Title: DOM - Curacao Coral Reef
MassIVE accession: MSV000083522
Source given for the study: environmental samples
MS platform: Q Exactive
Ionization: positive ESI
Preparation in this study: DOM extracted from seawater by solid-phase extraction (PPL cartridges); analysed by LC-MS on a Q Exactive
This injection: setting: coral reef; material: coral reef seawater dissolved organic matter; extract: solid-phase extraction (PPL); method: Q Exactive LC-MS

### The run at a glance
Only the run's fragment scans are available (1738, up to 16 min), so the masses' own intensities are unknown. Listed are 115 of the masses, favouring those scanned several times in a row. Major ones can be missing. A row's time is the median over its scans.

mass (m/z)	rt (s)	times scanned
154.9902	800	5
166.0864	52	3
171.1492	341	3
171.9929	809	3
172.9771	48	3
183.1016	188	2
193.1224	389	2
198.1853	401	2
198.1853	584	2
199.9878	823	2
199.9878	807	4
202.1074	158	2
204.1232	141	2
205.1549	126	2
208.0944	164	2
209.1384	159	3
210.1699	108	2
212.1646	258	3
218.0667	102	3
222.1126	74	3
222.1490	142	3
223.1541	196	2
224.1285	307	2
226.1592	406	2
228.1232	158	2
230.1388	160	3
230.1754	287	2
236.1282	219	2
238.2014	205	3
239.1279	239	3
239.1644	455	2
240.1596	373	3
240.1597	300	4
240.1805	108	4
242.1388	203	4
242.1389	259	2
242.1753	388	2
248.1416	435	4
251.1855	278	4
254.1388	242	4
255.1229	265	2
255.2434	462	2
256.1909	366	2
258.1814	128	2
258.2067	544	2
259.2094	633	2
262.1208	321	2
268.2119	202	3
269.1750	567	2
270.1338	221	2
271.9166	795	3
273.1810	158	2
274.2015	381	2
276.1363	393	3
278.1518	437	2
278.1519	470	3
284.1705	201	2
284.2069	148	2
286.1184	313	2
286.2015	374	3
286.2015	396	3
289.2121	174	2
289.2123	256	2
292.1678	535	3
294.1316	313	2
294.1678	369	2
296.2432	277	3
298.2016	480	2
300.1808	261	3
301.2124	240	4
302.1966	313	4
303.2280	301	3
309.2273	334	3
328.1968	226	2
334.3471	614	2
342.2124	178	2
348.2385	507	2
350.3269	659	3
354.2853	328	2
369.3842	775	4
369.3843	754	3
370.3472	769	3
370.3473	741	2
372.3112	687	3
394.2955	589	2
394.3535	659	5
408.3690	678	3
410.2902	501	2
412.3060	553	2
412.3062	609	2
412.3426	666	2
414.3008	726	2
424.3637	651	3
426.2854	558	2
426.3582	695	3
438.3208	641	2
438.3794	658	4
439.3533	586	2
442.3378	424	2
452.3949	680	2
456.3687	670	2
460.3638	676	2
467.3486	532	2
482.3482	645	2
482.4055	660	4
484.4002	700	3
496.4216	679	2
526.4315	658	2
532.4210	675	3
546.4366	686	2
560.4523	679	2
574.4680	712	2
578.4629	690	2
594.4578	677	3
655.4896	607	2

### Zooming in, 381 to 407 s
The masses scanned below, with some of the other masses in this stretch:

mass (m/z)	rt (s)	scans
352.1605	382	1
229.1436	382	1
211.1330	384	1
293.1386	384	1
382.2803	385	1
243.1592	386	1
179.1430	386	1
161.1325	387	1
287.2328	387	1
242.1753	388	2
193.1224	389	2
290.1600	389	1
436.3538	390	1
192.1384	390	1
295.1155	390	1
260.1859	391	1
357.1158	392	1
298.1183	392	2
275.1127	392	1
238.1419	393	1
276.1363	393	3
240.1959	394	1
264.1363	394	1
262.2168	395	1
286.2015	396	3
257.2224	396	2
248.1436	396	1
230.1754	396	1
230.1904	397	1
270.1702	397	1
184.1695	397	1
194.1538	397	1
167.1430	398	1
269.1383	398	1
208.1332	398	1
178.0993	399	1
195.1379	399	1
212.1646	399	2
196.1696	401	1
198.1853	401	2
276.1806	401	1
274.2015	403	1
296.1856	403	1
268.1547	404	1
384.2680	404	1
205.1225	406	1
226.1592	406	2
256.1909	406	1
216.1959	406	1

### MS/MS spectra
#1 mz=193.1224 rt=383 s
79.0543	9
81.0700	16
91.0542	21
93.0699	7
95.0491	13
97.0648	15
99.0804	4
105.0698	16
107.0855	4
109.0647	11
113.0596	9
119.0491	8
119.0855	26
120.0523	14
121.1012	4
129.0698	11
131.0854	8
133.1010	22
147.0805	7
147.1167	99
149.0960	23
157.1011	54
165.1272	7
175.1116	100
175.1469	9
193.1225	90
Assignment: Ion formula C12H17O2+; adduct and structure open.

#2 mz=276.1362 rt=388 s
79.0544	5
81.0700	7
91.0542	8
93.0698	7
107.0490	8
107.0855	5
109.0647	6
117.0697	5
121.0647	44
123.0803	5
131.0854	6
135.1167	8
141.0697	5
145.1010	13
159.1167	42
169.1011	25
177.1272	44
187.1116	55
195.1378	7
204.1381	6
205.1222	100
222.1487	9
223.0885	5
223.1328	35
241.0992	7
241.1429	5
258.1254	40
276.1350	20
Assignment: Neutral losses: H2O to 258.1254. Small ions: 159.1167 C12H15+, 145.1010 C11H13+, 135.1167 C10H15+, 121.0647 C8H9O+. Tentative formulas, best first: C12H23NO4P+ 0.82. If right, neutral C12H22NO4P, [M+H]+. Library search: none.

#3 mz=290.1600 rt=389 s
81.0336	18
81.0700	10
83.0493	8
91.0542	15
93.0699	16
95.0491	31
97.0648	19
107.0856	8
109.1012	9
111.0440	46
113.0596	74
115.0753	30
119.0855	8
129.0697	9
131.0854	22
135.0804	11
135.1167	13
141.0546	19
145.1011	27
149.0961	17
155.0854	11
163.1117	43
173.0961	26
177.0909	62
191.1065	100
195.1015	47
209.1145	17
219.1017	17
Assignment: Assigned product ions: 191.1065 C12H15O2+, 113.0596 C6H9O2+. Ion C13H24NO6+, likely [M+NH4]+ of C13H20O6; structure open.

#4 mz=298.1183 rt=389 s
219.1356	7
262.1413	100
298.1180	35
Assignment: Neutral losses: HCl to 262.1413. Best ion formula, uncertain: C13H22ClNNaO3+. A better scan would help confirm this.

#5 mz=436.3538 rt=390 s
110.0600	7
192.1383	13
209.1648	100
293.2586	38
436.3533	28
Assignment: Fragments: 293.2586 C18H33N2O+, 209.1648 C12H21N2O+, 192.1383 C12H18NO+, 110.0600 C6H8NO+. Best ion formula, uncertain: C25H46N3O3+.

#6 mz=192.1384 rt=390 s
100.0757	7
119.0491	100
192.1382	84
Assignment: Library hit: DEET; C12H17NO; [M+H]+; CCN(CC)C(=O)c1cccc(C)c1. Belongs to Benzenoids > Benzene and substituted derivatives.

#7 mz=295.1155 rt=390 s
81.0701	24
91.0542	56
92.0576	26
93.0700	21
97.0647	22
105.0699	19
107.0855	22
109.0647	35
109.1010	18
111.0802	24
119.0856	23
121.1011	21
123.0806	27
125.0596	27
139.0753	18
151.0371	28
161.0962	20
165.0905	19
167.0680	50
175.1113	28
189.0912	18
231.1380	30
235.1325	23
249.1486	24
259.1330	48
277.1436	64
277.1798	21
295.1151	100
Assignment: Appears at about the same time as scan 3, and the two masses fit one molecule, C13H20O6, as [M+NH4]+ there and [M+Na]+ here. The ion is then C13H20NaO6+.

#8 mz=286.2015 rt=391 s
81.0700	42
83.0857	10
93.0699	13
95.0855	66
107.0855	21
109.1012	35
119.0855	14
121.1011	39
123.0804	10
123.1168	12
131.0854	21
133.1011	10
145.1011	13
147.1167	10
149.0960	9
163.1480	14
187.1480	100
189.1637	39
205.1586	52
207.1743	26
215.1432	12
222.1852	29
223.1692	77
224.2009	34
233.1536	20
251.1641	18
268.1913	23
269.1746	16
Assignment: Assigned ions: 223.1692 C14H23O2+, 187.1480 C14H19+. Ion formula C15H28NO4+; adduct and structure open.

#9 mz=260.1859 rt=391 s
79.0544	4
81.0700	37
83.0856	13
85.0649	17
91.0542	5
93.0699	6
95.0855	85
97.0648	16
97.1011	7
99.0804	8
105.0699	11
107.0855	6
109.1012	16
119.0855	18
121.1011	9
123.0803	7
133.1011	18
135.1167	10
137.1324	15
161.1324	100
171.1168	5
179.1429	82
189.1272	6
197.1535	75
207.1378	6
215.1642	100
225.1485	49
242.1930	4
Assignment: Peaks explained: 215.1642 C12H23O3+, 179.1429 C12H19O+, 161.1324 C12H17+, 95.0855 C7H11+. Ion formula C13H26NO4+; adduct and structure open.

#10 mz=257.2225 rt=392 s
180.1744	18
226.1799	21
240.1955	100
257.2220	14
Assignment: Ion C14H29N2O2+, likely [M+H]+ of C14H28N2O2; structure open.
Candidates for C14H28N2O2 [M+H]+, with the chance of each:
  2,3-bis(2,2-dimethylpropyl)butanediamide, CC(C)(C)CC(C(N)=O)C(CC(C)(C)C)C(N)=O, p=0.15
  something else, p=0.85

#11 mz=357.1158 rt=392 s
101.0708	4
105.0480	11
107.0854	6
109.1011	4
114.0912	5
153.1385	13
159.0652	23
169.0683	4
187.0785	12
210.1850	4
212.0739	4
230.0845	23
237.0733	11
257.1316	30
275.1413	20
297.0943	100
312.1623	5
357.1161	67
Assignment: Neutral losses: C2H4O2 to 297.0943. Best ion formula, uncertain: C14H22NaO9+.

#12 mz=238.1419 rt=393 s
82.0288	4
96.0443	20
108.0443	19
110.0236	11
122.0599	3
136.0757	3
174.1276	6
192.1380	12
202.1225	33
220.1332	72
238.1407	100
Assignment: Ion formula C11H21NNaO3+; adduct and structure open. Another ion of the same compound would help confirm this.

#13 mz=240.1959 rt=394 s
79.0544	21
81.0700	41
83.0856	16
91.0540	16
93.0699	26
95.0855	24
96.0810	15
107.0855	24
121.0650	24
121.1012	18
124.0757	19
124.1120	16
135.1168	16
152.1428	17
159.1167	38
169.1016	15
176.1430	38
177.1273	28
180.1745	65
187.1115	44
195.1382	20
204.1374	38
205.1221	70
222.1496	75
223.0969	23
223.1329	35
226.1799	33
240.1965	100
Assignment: Appears at about the same time as scan 10, and the two masses fit one molecule, C14H28N2O2, as [M+H]+ there and [M+H-NH3]+ here. So this ion is probably C14H26NO2+.

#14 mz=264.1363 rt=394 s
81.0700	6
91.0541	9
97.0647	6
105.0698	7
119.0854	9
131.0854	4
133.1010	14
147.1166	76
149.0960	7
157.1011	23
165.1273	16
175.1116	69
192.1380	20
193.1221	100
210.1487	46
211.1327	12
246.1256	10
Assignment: Small ions: 157.1011 C12H13+, 147.1166 C11H15+, 133.1010 C10H13+, 119.0854 C9H11+, 91.0541 C7H7+. No confident formula. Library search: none.

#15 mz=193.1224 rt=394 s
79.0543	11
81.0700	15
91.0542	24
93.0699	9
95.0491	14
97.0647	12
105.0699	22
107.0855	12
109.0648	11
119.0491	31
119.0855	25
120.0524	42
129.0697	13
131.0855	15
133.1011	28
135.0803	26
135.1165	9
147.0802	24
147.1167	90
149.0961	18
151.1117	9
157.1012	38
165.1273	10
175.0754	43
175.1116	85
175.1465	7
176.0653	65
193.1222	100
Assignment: Fragments: 175.1116 C12H15O+, 157.1012 C12H13+, 147.1167 C11H15+, 135.0803 C9H11O+, 133.1011 C10H13+, 119.0491 C8H7O+. Ion formula C12H17O2+; adduct and structure open.

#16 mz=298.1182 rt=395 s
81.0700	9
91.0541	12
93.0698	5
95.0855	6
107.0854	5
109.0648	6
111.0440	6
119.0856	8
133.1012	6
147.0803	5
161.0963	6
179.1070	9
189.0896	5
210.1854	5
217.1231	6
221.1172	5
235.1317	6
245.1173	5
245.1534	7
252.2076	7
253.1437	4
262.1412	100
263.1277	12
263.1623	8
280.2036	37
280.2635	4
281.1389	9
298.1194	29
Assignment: Neutral losses: HCl to 262.1412. Best ion formula, uncertain: C13H22ClNNaO3+.

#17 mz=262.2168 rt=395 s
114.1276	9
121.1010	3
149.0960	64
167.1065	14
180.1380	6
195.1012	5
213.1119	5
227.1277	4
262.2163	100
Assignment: Ion formula C17H28NO+; adduct and structure open.

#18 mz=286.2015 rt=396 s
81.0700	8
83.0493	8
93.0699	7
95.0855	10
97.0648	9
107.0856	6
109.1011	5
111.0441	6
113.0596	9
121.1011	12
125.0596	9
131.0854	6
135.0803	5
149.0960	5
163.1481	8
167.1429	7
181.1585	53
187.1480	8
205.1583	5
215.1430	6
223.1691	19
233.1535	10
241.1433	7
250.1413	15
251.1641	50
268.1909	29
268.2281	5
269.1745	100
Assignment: Assigned ions: 269.1745 C15H25O4+, 268.1909 C15H26NO3+, 251.1641 C15H23O3+, 223.1691 C14H23O2+, 181.1585 C12H21O+, 95.0855 C7H11+. Ion formula C15H28NO4+; adduct and structure open.

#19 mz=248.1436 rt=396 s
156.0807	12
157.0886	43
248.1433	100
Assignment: Ion C18H18N+, likely [M+H]+ of C18H17N; structure open.

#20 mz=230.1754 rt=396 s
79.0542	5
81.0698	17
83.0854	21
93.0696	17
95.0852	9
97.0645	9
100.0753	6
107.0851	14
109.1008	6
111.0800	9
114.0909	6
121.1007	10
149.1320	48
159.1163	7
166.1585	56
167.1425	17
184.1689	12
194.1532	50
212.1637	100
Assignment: Peaks explained: 212.1637 C12H22NO2+, 194.1532 C12H20NO+, 166.1585 C11H20N+, 149.1320 C11H17+. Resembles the [M+H]+ spectrum of Dodecanedioic acid (O=C(O)CCCCCCCCCCC(=O)O, m/z 231.1591); the precursor differs by +HN -O. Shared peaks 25, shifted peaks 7. Ion C12H24NO3+, neutral C12H23NO3. Treat the relationship as a lead only.

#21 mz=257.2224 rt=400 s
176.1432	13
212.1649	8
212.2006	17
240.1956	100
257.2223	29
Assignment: Neutral losses: NH3 to 240.1956, CH3NO to 212.2006. Likely N',N'-dimethyldodecanediamide, CN(C)C(=O)CCCCCCCCCCC(N)=O or a close isomer (C14H28N2O2, [M+H]+). Class: Fatty Acyls.

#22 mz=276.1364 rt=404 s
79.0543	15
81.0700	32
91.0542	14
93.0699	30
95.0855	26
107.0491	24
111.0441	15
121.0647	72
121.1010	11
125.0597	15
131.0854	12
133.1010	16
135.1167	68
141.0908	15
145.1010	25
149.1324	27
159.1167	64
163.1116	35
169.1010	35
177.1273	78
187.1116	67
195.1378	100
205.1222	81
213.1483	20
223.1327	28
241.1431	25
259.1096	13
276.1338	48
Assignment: Neutral losses: NH3 to 259.1096, C2H8NO4P to 135.1167. Small ions: 159.1167 C12H15+, 135.1167 C10H15+, 121.0647 C8H9O+, 81.0700 C6H9+. Tentative formulas, best first: C12H23NO4P+ 0.86. If right, neutral C12H22NO4P, [M+H]+. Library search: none.

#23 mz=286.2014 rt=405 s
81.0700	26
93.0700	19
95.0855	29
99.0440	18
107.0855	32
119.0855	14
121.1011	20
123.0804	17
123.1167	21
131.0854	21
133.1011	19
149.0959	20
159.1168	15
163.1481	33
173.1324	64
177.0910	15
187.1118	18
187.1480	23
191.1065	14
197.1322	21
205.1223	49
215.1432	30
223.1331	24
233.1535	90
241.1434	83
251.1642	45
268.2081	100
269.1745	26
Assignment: Neutral losses: NH3 to 269.1745, H2O + NH3 to 251.1642, C2H7N to 241.1434. Assigned ions: 241.1434 C13H21O4+, 233.1535 C15H21O2+. Ion C15H28NO4+, likely [M+NH4]+ of C15H24O4; structure open.

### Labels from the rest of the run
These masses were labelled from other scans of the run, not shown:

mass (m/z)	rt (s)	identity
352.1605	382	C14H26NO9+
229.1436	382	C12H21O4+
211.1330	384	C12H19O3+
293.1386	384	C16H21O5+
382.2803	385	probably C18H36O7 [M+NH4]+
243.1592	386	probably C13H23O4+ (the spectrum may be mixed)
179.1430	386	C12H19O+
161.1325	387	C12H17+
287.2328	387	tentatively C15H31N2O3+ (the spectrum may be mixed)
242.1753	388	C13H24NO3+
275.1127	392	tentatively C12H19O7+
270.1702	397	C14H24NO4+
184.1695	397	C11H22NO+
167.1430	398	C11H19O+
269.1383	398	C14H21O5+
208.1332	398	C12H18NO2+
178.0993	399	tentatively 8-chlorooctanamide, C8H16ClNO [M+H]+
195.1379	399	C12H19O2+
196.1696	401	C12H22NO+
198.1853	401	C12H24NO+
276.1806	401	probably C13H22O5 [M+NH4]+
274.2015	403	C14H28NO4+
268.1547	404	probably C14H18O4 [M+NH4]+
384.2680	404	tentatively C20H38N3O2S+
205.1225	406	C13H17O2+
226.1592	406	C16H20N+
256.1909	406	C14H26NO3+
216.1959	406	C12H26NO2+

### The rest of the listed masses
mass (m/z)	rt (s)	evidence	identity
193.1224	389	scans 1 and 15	C12H17O2+
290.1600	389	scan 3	probably C13H20O6 [M+NH4]+
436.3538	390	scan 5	tentatively C25H46N3O3+
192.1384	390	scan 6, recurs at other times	putatively DEET, C12H17NO [M+H]+ (perhaps background, or a peak's tail)
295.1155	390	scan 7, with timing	probably [M+Na]+ of the molecule that gives 290.1600 (C13H20O6)
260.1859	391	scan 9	C13H26NO4+
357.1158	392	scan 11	tentatively C14H22NaO9+
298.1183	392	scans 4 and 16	tentatively C13H22ClNNaO3+
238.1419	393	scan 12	probably C11H21NNaO3+
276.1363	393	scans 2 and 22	unknown
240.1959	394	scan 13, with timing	probably [M+H-NH3]+ of the molecule that gives 257.2224 (likely N',N'-dimethyldodecanediamide or an isomer)
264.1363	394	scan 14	unknown
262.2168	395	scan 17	C17H28NO+
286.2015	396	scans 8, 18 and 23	probably C15H24O4 [M+NH4]+
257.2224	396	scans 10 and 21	likely N',N'-dimethyldodecanediamide or an isomer, C14H28N2O2 [M+H]+
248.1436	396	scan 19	probably C18H17N [M+H]+
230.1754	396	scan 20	probably C12H23NO3 [M+H]+
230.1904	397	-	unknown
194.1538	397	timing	probably [M+H-2H2O]+ of the molecule that gives 230.1754 (C12H23NO3)
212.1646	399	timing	probably [M+H-H2O]+ of the molecule that gives 230.1754 (C12H23NO3)
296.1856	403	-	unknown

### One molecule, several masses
- At 389 s, 2 masses probably come from one molecule, C13H20O6: 290.1600 [M+NH4]+ and 295.1155 [M+Na]+.
- At 396 s, 2 masses probably come from one molecule, likely N',N'-dimethyldodecanediamide or an isomer (C14H28N2O2): 257.2224 [M+H]+ and 240.1959 [M+H-NH3]+.
- At 396 s, 3 masses probably come from one molecule, C12H23NO3: 230.1754 [M+H]+, 212.1646 [M+H-H2O]+ and 194.1538 [M+H-2H2O]+.